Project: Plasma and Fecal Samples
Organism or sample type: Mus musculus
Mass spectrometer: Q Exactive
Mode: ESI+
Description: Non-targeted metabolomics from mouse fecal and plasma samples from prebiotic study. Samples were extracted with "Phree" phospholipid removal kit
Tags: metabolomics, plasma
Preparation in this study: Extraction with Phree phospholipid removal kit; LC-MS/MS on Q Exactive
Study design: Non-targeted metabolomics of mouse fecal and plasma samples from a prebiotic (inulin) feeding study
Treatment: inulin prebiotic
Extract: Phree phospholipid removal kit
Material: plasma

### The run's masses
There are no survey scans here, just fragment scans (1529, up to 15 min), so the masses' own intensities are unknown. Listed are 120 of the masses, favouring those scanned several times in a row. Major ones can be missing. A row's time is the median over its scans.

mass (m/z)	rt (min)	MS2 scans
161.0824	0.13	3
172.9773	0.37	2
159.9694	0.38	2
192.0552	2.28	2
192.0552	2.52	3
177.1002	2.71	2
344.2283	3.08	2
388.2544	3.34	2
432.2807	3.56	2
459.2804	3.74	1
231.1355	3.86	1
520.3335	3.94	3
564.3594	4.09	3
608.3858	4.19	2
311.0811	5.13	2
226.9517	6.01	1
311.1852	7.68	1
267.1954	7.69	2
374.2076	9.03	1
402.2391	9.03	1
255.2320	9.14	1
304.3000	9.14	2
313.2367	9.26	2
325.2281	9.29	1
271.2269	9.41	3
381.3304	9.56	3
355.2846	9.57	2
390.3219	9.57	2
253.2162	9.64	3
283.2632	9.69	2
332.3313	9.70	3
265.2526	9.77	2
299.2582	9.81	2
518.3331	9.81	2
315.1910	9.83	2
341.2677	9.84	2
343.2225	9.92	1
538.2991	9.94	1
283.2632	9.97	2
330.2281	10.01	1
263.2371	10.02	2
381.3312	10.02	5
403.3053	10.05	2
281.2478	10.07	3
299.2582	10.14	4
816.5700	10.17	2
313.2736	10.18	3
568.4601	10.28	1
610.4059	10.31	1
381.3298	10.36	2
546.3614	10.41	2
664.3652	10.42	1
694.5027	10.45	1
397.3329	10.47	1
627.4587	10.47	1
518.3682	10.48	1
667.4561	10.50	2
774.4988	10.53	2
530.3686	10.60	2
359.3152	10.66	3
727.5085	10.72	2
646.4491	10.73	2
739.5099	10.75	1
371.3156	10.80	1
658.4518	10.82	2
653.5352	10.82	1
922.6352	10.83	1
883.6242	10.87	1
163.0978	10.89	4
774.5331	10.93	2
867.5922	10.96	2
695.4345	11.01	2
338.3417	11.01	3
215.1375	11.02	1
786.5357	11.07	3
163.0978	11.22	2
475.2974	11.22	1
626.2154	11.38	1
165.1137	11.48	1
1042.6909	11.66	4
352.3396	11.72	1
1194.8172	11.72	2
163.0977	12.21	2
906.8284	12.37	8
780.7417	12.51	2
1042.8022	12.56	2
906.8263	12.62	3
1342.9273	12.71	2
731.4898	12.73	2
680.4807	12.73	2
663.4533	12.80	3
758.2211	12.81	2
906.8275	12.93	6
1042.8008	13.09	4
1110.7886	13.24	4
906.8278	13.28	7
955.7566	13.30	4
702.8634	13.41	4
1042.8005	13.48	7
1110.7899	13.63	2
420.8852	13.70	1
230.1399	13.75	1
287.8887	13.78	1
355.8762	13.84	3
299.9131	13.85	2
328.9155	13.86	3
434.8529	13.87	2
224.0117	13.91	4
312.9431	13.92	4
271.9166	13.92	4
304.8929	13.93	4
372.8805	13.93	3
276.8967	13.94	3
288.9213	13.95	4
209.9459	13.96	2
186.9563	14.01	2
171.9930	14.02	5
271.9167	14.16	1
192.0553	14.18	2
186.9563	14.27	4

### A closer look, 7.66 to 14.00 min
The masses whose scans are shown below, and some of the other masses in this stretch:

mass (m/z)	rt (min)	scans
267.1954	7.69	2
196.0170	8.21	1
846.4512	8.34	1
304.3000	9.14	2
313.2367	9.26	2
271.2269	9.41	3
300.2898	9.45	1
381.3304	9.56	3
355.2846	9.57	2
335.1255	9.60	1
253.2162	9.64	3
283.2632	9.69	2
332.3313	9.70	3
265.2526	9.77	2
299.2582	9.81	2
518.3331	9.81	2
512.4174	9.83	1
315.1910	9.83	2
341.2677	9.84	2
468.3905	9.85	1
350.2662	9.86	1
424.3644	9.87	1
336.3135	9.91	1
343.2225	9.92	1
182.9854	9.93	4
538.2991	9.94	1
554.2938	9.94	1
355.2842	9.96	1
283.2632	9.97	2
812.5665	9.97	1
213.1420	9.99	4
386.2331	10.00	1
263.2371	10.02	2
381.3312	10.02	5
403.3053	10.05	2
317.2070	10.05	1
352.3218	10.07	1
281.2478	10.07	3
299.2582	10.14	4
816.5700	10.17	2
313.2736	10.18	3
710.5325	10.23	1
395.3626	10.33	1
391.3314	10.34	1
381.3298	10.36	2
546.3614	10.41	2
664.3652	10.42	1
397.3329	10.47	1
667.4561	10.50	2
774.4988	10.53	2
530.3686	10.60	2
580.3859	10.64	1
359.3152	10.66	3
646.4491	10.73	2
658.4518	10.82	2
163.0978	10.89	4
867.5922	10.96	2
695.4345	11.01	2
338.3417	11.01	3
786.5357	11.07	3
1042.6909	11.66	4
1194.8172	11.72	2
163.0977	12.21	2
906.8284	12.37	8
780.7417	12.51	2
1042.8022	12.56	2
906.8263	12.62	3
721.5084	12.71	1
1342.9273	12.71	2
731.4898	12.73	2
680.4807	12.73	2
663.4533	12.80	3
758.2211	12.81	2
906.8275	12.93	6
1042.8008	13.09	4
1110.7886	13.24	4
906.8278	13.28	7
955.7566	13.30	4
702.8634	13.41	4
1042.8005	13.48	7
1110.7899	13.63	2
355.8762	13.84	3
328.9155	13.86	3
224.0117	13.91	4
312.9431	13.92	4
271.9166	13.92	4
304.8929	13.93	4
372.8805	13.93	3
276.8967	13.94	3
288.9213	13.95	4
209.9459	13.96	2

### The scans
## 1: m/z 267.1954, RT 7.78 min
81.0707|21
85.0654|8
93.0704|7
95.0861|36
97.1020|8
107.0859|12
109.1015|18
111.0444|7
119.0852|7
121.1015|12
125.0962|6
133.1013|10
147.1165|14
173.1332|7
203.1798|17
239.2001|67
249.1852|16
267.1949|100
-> Ion formula C16H27O3+; adduct and structure open.
Peak formulas, by exact mass:
81.0707 C6H9+
85.0654 C5H9O+
93.0704 C7H9+
95.0861 C7H11+
97.1020 C7H13+
107.0859 C8H11+
109.1015 C8H13+
111.0444 C6H7O2+
119.0852 C9H11+
121.1015 C9H13+
125.0962 C8H13O+
133.1013 C10H13+
147.1165 C11H15+
173.1332 C13H17+
203.1798 C15H23+ (loss of CH2O2 + H2O)
249.1852 C16H25O2+ (loss of H2O)
267.1949 C16H27O3+ (precursor)

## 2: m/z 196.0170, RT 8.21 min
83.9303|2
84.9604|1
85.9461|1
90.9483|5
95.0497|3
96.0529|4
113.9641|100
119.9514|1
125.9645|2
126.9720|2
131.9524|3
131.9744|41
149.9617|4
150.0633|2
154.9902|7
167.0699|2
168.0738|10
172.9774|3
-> Likely iron adduct ion: FeC6H10N3O+.

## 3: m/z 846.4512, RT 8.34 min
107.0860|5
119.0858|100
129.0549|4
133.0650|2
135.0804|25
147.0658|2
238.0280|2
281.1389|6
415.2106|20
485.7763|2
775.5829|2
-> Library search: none. No confident formula.

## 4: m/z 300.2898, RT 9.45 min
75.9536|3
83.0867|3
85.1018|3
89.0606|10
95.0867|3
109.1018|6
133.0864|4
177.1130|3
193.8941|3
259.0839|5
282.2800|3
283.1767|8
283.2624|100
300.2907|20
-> Ion formula C18H38NO2+; adduct and structure open. This scan alone may not settle the call.

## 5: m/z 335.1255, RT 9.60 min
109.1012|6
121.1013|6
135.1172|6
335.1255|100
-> Tentative composition C19H20NaO4+.
Peak formulas, by exact mass:
109.1012 C8H13+
121.1013 C9H13+
135.1172 C10H15+
335.1255 C19H20NaO4+ (precursor)
Candidates for C19H20O4 [M+Na]+, with the chance of each:
O=C1CC(O)CCCCc2ccc(cc2)Oc2cc1ccc2O: 12%
11-O-Methylcorniculatolide A, COc1ccc2cc1Oc1ccc(cc1)CCCOC(=O)CC2: 5%
something else: 83%

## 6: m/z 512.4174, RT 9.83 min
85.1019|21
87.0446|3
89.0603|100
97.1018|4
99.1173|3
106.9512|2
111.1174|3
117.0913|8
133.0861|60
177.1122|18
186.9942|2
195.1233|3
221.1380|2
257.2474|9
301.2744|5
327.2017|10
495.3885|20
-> Likely Dodecylheptaglycol, CCCCCCCCCCCCOCCOCCOCCOCCOCCOCCOCCO or a close isomer (C26H54O8, [M+NH4]+). Likely class: Organooxygen compounds.
Peak formulas, by exact mass:
85.1019 C6H13+
89.0603 C4H9O2+
97.1018 C7H13+
117.0913 C6H13O2+
133.0861 C6H13O3+
177.1122 C8H17O4+
257.2474 C16H33O2+
327.2017 C14H31O8+

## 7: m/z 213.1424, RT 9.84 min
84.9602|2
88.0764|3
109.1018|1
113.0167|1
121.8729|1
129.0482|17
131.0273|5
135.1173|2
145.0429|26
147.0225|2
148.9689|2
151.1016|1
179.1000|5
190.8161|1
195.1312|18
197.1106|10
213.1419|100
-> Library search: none. No confident formula. Losses from the precursor: H2O to 195.1312.

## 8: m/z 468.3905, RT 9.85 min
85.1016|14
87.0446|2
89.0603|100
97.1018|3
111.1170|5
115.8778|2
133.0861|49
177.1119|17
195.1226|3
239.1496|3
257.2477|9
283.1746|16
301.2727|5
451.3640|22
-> Likely formula C24H50O7 ([M+NH4]+, ion C24H54NO7+).
Peak formulas, by exact mass:
85.1016 C6H13+
111.1170 C8H15+
257.2477 C16H33O2+
451.3640 C24H51O7+ (loss of NH3)
Candidates for C24H50O7 [M+NH4]+, with the chance of each:
Hexaethylene glycol monododecyl ether, CCCCCCCCCCCCOCCOCCOCCOCCOCCOCCO: 38%
CCCCCCCCCCC(C)OCCOCCOCCOCCOCCOCCO (in silico): 5%
something else: 57%

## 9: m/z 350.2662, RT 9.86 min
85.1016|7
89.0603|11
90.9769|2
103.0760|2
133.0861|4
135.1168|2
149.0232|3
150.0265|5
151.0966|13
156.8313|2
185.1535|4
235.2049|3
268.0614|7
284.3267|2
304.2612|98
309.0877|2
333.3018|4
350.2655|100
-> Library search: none. No confident formula. Losses from the precursor: CH2O2 to 304.2612.

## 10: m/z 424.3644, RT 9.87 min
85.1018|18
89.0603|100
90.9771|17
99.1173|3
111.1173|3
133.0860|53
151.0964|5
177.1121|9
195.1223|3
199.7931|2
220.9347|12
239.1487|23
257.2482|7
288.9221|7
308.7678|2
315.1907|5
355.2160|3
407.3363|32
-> Likely Laureth-5, CCCCCCCCCCCCOCCOCCOCCOCCOCCO or a close isomer (C22H46O6, [M+NH4]+). Likely class: Organooxygen compounds.
Peak formulas, by exact mass:
85.1018 C6H13+
151.0964 C6H15O4+
239.1487 C10H23O6+

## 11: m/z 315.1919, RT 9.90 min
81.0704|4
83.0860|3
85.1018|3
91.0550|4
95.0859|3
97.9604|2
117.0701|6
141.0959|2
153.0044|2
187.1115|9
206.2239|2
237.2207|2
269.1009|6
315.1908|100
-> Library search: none. No confident formula.

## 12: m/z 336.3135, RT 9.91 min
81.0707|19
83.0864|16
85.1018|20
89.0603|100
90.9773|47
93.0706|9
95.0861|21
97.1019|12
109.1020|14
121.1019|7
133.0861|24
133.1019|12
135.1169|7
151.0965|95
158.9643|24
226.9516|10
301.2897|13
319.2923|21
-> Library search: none. No confident formula.

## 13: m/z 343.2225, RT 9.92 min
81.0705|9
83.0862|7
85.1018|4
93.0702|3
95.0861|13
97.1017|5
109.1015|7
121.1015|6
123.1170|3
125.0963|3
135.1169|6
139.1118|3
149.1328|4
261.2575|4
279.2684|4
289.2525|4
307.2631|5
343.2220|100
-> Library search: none. Formula candidates: C17H31N2O5+, score 0.37.

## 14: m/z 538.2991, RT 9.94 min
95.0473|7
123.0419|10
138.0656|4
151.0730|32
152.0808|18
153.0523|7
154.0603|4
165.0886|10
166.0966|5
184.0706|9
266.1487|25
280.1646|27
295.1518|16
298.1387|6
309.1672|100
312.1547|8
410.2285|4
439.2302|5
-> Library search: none. Formula candidates: C26H45NNaO9+, score 0.24.

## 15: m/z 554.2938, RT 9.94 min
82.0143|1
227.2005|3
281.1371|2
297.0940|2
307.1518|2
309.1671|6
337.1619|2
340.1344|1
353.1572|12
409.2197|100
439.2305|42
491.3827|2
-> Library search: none. Formula candidates: C32H44NO5S+, score 0.32.

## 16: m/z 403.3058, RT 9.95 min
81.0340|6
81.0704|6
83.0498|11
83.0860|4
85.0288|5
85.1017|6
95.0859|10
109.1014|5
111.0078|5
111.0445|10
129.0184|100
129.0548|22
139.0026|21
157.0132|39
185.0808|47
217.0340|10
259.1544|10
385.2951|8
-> Tentative composition C22H43O6+. This scan alone may not settle the call.
Peak formulas, by exact mass:
81.0340 C5H5O+
81.0704 C6H9+
83.0498 C5H7O+
83.0860 C6H11+
85.0288 C4H5O2+
85.1017 C6H13+
95.0859 C7H11+
109.1014 C8H13+
111.0078 C5H3O3+
111.0445 C6H7O2+
129.0184 C5H5O4+
129.0548 C6H9O3+
185.0808 C9H13O4+
259.1544 C13H23O5+
385.2951 C22H41O5+ (loss of H2O)
Candidates, with the chance of each:
Span 40, CCCCCCCCCCCCCCCC(=O)OCC(O)C1OCC(O)C1O as [M+H]+: 20%
CCCCCCCCCCCCCCCC(=O)OC(CO)C(O)C(O)C(O)CO as [M+H-H2O]+: 13%
CCCCCCCCCCCCCCCC(=O)OC(C(O)CO)C(O)C(O)CO as [M+H-H2O]+: 13%
2,3,4,5,6-pentahydroxyhexyl hexadecanoate, CCCCCCCCCCCCCCCC(=O)OCC(O)C(O)C(O)C(O)CO as [M+H-H2O]+: 7%
something else: 47%

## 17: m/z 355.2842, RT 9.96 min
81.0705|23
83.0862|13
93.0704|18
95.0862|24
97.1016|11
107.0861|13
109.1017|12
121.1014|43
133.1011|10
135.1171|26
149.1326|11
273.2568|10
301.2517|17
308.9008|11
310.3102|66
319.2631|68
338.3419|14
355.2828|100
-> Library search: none. No confident formula. Losses from the precursor: 2 H2O to 319.2631.

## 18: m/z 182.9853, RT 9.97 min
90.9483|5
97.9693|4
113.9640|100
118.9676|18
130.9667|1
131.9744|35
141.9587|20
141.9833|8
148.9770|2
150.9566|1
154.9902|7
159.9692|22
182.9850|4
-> Likely inorganic or metal-containing ion.

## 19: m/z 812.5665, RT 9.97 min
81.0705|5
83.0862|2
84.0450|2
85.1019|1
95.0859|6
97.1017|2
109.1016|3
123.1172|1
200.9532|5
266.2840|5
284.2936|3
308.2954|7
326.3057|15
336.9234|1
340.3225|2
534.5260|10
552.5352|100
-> A weak lead: PI-Cer 35:0;O3, C41H82NO12P, [M+H]+.
Peak formulas, by exact mass:
81.0705 C6H9+
95.0859 C7H11+
266.2840 C18H36N+
308.2954 C20H38NO+
326.3057 C20H40NO2+
534.5260 C35H68NO2+
552.5352 C35H70NO3+

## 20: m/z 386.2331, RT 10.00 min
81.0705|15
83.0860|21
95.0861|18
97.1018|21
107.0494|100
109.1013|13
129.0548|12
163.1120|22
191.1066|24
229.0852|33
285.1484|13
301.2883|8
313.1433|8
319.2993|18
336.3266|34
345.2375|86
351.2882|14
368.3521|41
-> Likely formula C23H28O4 ([M+NH4]+, ion C23H32NO4+).
Peak formulas, by exact mass:
81.0705 C6H9+
83.0860 C6H11+
95.0861 C7H11+
97.1018 C7H13+
107.0494 C7H7O+
109.1013 C8H13+
129.0548 C6H9O3+
163.1120 C11H15O+
191.1066 C12H15O2+
285.1484 C18H21O3+
313.1433 C19H21O4+ (loss of C4H11N)

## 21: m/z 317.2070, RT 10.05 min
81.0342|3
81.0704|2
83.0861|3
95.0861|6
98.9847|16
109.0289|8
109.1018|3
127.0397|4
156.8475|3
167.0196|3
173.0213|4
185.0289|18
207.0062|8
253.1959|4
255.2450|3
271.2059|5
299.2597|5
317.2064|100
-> Tentative composition C15H29N2O5+. The call may need more than this one scan.

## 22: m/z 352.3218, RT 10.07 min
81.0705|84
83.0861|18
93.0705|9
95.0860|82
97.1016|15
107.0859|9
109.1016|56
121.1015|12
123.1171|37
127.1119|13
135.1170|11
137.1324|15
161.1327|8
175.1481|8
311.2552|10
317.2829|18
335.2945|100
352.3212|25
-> A weak lead: FA 22:3, C22H38O2, [M+NH4]+.
Peak formulas, by exact mass:
81.0705 C6H9+
83.0861 C6H11+
93.0705 C7H9+
95.0860 C7H11+
97.1016 C7H13+
107.0859 C8H11+
109.1016 C8H13+
121.1015 C9H13+
123.1171 C9H15+
127.1119 C8H15O+
135.1170 C10H15+
137.1324 C10H17+
161.1327 C12H17+
175.1481 C13H19+
335.2945 C22H39O2+ (loss of NH3)
352.3212 C22H42NO2+ (precursor)

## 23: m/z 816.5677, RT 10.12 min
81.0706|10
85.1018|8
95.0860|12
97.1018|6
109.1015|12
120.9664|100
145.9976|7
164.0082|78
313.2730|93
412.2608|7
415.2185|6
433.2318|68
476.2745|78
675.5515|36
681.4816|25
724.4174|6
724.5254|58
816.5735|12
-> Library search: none. No confident formula. Losses from the precursor: C2H8NO4P to 675.5515.

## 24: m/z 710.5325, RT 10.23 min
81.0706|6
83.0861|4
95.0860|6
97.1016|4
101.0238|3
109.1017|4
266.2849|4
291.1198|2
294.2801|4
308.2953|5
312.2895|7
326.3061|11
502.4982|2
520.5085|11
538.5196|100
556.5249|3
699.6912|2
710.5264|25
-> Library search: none. Formula candidates: C37H77NO9P+, score 0.40.

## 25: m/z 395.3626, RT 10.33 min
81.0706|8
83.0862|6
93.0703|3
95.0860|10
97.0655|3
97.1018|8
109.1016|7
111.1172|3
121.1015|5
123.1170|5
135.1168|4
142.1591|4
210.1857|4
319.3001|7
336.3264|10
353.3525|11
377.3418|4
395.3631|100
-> Tentative composition C24H47N2O2+.
Peak formulas, by exact mass:
81.0706 C6H9+
83.0862 C6H11+
93.0703 C7H9+
95.0860 C7H11+
97.0655 C6H9O+
97.1018 C7H13+
109.1016 C8H13+
111.1172 C8H15+
121.1015 C9H13+
123.1170 C9H15+
135.1168 C10H15+
142.1591 C9H20N+
210.1857 C13H24NO+
319.3001 C22H39O+ (loss of C2H8N2O)
336.3264 C22H42NO+ (loss of C2H5NO)
353.3525 C22H45N2O+ (loss of C2H2O)
395.3631 C24H47N2O2+ (precursor)

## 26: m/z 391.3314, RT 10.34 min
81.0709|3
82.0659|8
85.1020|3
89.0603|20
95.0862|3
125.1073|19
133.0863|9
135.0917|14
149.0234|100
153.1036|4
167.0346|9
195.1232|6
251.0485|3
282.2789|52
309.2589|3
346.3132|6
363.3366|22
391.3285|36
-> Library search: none. No confident formula. Losses from the precursor: CO to 363.3366.

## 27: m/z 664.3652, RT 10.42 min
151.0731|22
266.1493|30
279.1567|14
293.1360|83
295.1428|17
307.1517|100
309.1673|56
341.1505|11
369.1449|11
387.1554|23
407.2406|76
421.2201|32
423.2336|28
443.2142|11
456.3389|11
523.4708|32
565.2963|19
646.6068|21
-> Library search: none. No confident formula.

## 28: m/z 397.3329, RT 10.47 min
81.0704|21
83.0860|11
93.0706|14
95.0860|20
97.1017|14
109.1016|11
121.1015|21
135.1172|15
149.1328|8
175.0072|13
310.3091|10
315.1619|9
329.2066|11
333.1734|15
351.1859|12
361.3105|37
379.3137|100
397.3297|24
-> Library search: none. No confident formula.

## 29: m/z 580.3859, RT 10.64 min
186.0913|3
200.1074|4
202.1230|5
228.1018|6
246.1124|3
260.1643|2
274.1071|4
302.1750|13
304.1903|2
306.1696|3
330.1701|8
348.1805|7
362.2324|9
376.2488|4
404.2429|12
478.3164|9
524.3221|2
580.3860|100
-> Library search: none. No confident formula.

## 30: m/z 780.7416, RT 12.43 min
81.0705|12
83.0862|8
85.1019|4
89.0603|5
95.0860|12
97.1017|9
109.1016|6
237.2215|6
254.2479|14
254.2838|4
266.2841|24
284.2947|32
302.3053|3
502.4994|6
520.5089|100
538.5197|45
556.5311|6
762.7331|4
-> Tentatively CCCCCCCCCCCCCCCC(O)C(CO)NC(=O)CC(CCCCCCCCCCCCC)OC(=O)CCCCCCCCCCCCCC or a related isomer (C49H97NO5, [M+H]+).
Peak formulas, by exact mass:
81.0705 C6H9+
83.0862 C6H11+
95.0860 C7H11+
97.1017 C7H13+
109.1016 C8H13+
237.2215 C16H29O+
254.2479 C16H32NO+
266.2841 C18H36N+
284.2947 C18H38NO+
520.5089 C34H66NO2+
538.5197 C34H68NO3+
556.5311 C34H70NO4+
762.7331 C49H96NO4+ (loss of H2O)
Candidates for C49H97NO5 [M+H]+, with the chance of each:
CCCCCCCCCCCCCCCC(O)C(CO)NC(=O)CC(CCCCCCCCCCCCC)OC(=O)CCCCCCCCCCCCCC: 39%
CCCCCCCCCCCCCCCC(O)C(CO)NC(=O)CCCCCCCCCCCCCCCOC(=O)CCCCCCCCCCCCCC: 5%
something else: 56%

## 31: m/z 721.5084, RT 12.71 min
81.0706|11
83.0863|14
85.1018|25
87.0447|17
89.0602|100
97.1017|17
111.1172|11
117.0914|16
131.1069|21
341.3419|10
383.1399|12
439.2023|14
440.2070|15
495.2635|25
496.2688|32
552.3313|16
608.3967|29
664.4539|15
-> Tentative composition C44H70N2O4P+. Another ion of the same compound would help confirm this.

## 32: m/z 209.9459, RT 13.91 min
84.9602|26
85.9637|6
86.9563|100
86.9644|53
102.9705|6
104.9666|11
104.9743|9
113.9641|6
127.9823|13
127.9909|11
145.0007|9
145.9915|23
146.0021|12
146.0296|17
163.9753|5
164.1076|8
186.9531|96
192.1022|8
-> Likely inorganic or metal-containing ion.

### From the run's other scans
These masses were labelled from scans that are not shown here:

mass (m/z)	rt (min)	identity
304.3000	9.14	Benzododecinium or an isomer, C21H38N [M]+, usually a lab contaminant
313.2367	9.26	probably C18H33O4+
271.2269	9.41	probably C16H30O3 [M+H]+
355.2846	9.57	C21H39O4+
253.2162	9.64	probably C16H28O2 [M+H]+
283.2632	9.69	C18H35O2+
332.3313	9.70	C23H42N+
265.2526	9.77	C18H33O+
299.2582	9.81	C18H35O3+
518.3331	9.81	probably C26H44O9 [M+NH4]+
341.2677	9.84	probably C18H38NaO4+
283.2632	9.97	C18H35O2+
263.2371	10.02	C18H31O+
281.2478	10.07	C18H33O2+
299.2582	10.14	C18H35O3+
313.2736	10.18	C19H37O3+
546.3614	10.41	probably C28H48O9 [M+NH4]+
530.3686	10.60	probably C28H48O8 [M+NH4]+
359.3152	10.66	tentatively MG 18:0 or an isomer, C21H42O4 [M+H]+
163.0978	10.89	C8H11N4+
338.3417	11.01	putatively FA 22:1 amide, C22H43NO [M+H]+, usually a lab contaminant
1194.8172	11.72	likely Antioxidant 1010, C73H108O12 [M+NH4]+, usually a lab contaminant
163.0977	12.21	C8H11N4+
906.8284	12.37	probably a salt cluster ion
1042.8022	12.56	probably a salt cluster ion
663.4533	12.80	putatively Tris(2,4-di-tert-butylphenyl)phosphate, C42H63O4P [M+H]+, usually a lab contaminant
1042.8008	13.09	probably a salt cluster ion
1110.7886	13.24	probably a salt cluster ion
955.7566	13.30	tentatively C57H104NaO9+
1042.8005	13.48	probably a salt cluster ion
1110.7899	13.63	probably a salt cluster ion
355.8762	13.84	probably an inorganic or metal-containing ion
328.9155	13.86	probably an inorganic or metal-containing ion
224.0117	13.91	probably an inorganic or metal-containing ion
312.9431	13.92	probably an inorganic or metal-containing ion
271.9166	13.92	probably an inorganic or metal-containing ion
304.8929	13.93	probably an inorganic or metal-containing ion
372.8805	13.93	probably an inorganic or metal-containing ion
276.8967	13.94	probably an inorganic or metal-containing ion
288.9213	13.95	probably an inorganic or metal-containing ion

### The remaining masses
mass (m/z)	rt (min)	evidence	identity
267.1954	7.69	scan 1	C16H27O3+
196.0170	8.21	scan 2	probably an iron adduct ion
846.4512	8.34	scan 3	unassigned
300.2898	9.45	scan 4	probably C18H38NO2+
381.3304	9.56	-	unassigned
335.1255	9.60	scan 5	tentatively C19H20NaO4+
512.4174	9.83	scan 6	likely Dodecylheptaglycol or an isomer, C26H54O8 [M+NH4]+, usually a lab contaminant
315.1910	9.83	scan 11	unassigned
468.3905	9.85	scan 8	probably C24H50O7 [M+NH4]+, in a PEG-type series, so probably a contaminant
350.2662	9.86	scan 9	unassigned
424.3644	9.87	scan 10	likely Laureth-5 or an isomer, C22H46O6 [M+NH4]+, usually a lab contaminant
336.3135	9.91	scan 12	unassigned
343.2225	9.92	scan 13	unassigned
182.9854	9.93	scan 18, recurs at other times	probably an inorganic or metal-containing ion (perhaps background, or a peak's tail)
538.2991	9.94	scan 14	unassigned
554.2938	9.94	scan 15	unassigned
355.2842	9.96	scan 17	unassigned
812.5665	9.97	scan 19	tentatively PI-Cer 35:0;O3, C41H82NO12P [M+H]+
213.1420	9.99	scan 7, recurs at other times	unassigned (perhaps background, or a peak's tail)
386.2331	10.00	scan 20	probably C23H28O4 [M+NH4]+
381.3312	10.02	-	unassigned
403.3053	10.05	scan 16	tentatively C22H43O6+
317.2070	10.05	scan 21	tentatively C15H29N2O5+
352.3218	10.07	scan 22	tentatively FA 22:3, C22H38O2 [M+NH4]+
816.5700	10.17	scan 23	unassigned
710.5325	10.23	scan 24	unassigned
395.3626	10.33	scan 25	tentatively C24H47N2O2+
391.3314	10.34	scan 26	unassigned
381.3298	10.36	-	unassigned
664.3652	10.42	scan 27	unassigned
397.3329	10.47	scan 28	unassigned
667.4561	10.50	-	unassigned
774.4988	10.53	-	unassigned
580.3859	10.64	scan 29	unassigned
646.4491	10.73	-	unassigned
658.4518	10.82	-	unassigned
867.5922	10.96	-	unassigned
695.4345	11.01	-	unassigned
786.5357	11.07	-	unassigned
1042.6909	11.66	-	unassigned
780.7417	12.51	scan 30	tentatively CCCCCCCCCCCCCCCC(O)C(CO)NC(=O)CC(CCCCCCCCCCCCC)OC(=O)CCCCCCCCCCCCCC or an isomer, C49H97NO5 [M+H]+
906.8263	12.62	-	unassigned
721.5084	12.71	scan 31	tentatively C44H70N2O4P+
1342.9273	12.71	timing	probably [2M+NH4]+ of the molecule that gives 663.4533 (putatively Tris(2,4-di-tert-butylphenyl)phosphate), usually a lab contaminant
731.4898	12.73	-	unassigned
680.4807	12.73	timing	probably [M+NH4]+ of the molecule that gives 663.4533 (putatively Tris(2,4-di-tert-butylphenyl)phosphate), usually a lab contaminant
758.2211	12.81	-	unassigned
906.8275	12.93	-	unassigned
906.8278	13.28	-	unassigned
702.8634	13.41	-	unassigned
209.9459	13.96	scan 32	probably an inorganic or metal-containing ion

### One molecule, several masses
- At 12.80 min, 3 masses probably come from one molecule, putatively Tris(2,4-di-tert-butylphenyl)phosphate (C42H63O4P), usually a lab contaminant: 663.4533 [M+H]+, 680.4807 [M+NH4]+ and 1342.9273 [2M+NH4]+.